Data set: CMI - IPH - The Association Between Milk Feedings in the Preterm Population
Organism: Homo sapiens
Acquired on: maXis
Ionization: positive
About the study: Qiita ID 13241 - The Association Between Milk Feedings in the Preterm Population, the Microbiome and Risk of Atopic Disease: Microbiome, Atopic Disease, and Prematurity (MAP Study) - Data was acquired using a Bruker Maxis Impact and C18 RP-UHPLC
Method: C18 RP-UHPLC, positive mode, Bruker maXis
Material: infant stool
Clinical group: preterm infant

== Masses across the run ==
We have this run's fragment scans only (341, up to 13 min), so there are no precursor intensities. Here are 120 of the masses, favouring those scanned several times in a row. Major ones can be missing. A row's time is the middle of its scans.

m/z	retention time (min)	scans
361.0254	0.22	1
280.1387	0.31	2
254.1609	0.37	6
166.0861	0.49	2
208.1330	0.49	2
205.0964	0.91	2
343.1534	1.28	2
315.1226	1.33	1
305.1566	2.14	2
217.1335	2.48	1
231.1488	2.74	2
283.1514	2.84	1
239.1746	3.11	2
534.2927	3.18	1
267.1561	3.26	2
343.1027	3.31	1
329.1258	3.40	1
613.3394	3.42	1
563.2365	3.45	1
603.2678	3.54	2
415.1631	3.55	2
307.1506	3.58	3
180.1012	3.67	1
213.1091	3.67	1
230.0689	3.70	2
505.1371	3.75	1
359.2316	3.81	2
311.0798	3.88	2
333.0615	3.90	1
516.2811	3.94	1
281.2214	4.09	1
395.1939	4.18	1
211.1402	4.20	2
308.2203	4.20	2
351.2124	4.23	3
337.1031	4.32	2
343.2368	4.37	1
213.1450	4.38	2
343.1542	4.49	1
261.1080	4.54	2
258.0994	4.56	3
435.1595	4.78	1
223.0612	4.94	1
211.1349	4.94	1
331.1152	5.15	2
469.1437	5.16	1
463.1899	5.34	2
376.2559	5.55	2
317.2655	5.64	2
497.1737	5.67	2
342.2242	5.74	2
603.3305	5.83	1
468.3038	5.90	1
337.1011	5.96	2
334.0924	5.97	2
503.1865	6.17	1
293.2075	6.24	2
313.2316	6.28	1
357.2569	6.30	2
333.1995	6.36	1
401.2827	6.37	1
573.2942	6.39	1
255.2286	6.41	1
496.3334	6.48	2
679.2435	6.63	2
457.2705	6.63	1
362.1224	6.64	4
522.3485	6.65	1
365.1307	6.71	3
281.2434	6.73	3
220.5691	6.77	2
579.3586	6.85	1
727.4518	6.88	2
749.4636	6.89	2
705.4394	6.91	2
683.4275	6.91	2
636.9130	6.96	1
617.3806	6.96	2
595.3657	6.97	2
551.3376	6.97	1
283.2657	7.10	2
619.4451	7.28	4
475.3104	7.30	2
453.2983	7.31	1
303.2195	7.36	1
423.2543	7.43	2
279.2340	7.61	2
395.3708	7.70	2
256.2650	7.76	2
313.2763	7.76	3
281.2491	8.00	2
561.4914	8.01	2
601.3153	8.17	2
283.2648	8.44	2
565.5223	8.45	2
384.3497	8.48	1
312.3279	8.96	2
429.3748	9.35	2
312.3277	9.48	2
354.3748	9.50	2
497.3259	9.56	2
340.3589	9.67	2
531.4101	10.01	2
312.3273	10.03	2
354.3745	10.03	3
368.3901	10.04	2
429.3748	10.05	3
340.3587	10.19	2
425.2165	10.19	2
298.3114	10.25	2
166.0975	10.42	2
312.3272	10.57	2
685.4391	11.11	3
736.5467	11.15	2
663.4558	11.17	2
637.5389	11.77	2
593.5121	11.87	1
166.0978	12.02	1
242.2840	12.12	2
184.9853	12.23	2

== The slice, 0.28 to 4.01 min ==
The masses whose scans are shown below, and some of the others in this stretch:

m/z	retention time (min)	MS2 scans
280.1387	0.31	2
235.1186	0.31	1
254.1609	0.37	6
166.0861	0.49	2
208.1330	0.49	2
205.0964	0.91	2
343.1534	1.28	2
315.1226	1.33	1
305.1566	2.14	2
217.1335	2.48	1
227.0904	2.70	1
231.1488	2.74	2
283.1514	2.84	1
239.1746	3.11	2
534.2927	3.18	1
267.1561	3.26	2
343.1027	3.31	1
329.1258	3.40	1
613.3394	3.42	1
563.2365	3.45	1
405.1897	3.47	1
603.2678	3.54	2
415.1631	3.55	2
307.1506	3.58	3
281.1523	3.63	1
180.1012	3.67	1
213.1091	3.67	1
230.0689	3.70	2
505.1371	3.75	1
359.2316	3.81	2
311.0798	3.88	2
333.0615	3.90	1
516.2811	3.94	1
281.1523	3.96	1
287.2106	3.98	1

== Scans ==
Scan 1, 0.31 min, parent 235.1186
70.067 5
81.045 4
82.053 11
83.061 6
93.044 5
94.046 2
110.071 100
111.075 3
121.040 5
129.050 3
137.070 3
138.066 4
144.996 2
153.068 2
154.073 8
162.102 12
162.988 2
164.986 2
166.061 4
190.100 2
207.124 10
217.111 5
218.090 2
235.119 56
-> Likely Cyclo(his-pro), O=C1C(Cc2cnc[nH]2)N=C(O)C2CCCN12 (C11H14N4O2, [M+H]+). Likely class: Carboxylic acids and derivatives.
Ranked candidates for C11H14N4O2 [M+H]+: 86% Cyclo(his-pro), O=C1C(Cc2cnc[nH]2)N=C(O)C2CCCN12; 14% other
Annotated peaks: 70.067: C4H8N+ pyrrolinium (proline/pyrrolidine immonium); 81.045: C4H5N2+ from *Cc1cnc[nH]1; 83.061: C4H7N2+ from *Cc1cnc[nH]1; 93.044: C5H5N2+; 110.071: C5H8N3+ histidine immonium; 121.040: C6H5N2O+; 138.066: C6H8N3O+ (loss of C5H7NO); 162.102: C9H12N3+ (loss of C2H3NO2); 166.061: C7H8N3O2+ (loss of C4H7N); 207.124: C10H15N4O+ (loss of CO); 217.111: C11H13N4O+ (loss of H2O); 235.119: C11H15N4O2+ (precursor)

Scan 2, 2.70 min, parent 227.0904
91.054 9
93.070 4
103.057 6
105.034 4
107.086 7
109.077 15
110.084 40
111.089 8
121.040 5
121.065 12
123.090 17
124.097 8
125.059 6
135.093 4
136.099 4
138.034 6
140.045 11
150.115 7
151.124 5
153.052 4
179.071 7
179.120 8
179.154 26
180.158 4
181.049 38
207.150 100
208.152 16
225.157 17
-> Composition C11H15O5+; not identified further. This scan alone may not settle the call. Some main peaks are unassigned, so the spectrum may be mixed.

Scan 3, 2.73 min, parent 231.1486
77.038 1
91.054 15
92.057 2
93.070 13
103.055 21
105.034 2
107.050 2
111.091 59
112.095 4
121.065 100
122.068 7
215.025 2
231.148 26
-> Ion formula probably C14H19N2O+. This scan alone may not settle the call.
Annotated peaks: 91.054: C7H7+; 93.070: C7H9+; 103.055: C8H7+; 111.091: C6H11N2+; 121.065: C8H9O+; 231.148: C14H19N2O+ (precursor)

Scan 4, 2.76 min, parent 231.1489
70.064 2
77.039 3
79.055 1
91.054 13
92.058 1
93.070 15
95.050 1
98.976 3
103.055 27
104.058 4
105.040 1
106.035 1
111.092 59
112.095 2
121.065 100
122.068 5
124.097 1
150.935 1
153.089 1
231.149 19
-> Ion formula probably C14H19N2O+. This scan alone may not settle the call.
Annotated peaks: 91.054: C7H7+; 93.070: C7H9+; 103.055: C8H7+; 111.092: C6H11N2+; 121.065: C8H9O+; 231.149: C14H19N2O+ (precursor)

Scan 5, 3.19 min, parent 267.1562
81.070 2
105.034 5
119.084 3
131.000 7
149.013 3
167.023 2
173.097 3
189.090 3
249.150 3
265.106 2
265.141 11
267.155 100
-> Ion formula probably C13H24NaO4+. This scan alone may not settle the call.

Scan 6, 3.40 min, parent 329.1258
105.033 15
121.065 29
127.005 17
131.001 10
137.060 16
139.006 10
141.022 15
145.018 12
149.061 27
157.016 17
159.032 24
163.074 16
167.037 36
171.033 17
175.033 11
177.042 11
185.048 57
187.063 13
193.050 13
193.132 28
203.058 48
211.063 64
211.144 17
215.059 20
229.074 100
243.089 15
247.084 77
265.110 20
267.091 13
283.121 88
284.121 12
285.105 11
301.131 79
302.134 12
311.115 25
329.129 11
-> Reads as metal adduct ion. This scan alone may not settle the call.

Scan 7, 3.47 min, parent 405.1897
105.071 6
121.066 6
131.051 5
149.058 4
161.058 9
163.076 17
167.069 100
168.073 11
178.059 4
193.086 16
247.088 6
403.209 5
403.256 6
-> Ion C22H29O7+, likely [M+H]+ of C22H28O7; structure open.
Annotated peaks: 105.071: C8H9+; 121.066: C8H9O+; 131.051: C9H7O+; 161.058: C10H9O2+; 163.076: C10H11O2+; 167.069: C9H11O3+; 193.086: C11H13O3+

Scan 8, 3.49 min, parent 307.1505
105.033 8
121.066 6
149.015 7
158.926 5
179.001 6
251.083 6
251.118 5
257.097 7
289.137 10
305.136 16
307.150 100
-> Ion formula probably C15H24NaO5+. This scan alone may not settle the call.

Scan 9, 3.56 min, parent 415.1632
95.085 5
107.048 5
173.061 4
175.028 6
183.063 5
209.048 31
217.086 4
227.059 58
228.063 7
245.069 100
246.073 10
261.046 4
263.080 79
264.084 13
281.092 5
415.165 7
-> Reads as metal adduct ion. This scan alone may not settle the call.

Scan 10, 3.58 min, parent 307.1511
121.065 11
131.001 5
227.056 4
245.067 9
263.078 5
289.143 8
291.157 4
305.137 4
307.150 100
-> Ion formula probably C15H24NaO5+. This scan alone may not settle the call.

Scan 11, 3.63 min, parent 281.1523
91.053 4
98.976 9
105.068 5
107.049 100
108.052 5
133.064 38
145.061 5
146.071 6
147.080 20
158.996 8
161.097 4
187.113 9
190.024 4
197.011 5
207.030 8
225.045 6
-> Ion formula probably C19H21O2+.
Annotated peaks: 107.049: C7H7O+; 133.064: C9H9O+; 147.080: C10H11O+; 187.113: C13H15O+ (loss of C6H6O)

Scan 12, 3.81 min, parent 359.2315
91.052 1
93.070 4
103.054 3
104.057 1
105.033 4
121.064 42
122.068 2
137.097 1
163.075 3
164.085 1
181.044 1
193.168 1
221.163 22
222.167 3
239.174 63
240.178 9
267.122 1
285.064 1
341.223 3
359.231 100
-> Ion C21H31N2O3+, likely [M+H]+ of C21H30N2O3; structure open.
Annotated peaks: 93.070: C7H9+; 103.054: C8H7+; 105.033: C7H5O+; 121.064: C8H9O+; 163.075: C10H11O2+; 221.163: C13H21N2O+; 239.174: C13H23N2O2+; 341.223: C21H29N2O2+ (loss of H2O); 359.231: C21H31N2O3+ (precursor)

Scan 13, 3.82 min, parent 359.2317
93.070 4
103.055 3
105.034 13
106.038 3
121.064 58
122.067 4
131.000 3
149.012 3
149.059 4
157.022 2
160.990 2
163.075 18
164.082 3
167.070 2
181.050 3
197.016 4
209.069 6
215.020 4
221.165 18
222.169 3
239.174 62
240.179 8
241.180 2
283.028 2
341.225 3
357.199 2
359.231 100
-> Ion C21H31N2O3+, likely [M+H]+ of C21H30N2O3; structure open.
Annotated peaks: 93.070: C7H9+; 103.055: C8H7+; 105.034: C7H5O+; 121.064: C8H9O+; 149.059: C9H9O2+; 163.075: C10H11O2+; 221.165: C13H21N2O+; 239.174: C13H23N2O2+; 341.225: C21H29N2O2+ (loss of H2O); 359.231: C21H31N2O3+ (precursor)

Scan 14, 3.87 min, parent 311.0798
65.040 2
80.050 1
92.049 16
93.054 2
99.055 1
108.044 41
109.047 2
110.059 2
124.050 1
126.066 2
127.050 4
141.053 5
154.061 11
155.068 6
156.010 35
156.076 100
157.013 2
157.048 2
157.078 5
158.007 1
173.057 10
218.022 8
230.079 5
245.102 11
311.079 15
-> Likely Sulfadimethoxine, COc1cc(NS(=O)(=O)c2ccc(N)cc2)nc(OC)n1 (C12H14N4O4S, [M+H]+). Likely class: Benzene and substituted derivatives.
Ranked candidates for C12H14N4O4S [M+H]+: 79% Sulfadimethoxine, COc1cc(NS(=O)(=O)c2ccc(N)cc2)nc(OC)n1; 9% sulphamoprine, COc1cc(OC)nc(NS(=O)(=O)c2ccc(N)cc2)n1; 5% Sulfadoxine, COc1ncnc(NS(=O)(=O)c2ccc(N)cc2)c1OC; 7% other
Annotated peaks: 92.049: C6H6N+ from *c1ccc(N)cc1; 108.044: C6H6NO+; 154.061: C6H8N3O2+ from *Nc1cc(OC)nc(OC)n1; 156.076: C6H10N3O2+ from *Nc1cc(OC)nc(OC)n1; 173.057: C6H9N2O4+; 245.102: C12H13N4O2+ (loss of H2O2S); 311.079: C12H15N4O4S+ (precursor)

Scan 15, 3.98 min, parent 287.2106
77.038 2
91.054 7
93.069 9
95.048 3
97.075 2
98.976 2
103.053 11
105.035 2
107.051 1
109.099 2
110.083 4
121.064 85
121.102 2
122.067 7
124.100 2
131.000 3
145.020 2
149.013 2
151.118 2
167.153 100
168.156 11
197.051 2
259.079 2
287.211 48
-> Ion formula probably C18H27N2O+.
Annotated peaks: 91.054: C7H7+; 93.069: C7H9+; 103.053: C8H7+; 121.064: C8H9O+; 167.153: C10H19N2+; 287.211: C18H27N2O+ (precursor)

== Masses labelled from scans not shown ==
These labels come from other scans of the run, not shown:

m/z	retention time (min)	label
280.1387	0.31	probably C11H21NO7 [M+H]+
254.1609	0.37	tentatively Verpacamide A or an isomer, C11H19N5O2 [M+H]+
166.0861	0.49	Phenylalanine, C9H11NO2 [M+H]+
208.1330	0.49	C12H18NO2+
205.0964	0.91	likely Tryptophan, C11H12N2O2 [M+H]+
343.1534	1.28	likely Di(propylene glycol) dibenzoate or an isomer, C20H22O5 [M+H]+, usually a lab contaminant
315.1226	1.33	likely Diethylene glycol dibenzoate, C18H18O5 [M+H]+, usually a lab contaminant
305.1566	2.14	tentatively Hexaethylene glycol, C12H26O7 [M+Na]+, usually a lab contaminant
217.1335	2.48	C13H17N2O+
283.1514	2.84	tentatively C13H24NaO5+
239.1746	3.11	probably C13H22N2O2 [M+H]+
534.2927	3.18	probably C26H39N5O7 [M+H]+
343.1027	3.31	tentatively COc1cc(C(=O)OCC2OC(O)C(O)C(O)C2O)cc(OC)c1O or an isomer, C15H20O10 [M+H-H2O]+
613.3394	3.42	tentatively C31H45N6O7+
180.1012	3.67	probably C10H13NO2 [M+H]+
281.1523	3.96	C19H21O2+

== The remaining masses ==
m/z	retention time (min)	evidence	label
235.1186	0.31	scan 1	likely Cyclo(his-pro), C11H14N4O2 [M+H]+
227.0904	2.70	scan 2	probably C11H15O5+ (the spectrum may be mixed)
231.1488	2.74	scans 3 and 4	tentatively C14H19N2O+
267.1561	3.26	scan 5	tentatively C13H24NaO4+
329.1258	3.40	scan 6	probably a metal adduct ion
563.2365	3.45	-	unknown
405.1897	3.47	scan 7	probably C22H28O7 [M+H]+
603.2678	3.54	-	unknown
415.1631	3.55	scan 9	probably a metal adduct ion
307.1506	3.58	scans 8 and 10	tentatively C15H24NaO5+
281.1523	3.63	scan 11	tentatively C19H21O2+
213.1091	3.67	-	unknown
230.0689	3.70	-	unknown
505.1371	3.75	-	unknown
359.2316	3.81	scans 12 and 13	probably C21H30N2O3 [M+H]+
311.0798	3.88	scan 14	likely Sulfadimethoxine, C12H14N4O4S [M+H]+, often an added standard
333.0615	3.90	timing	probably [M+Na]+ of the molecule that gives 311.0798 (likely Sulfadimethoxine), often an added standard
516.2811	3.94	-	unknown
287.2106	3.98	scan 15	tentatively C18H27N2O+

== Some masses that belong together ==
- At 3.88 min, 2 masses probably come from one molecule, likely Sulfadimethoxine (C12H14N4O4S), often an added standard: 311.0798 [M+H]+ and 333.0615 [M+Na]+.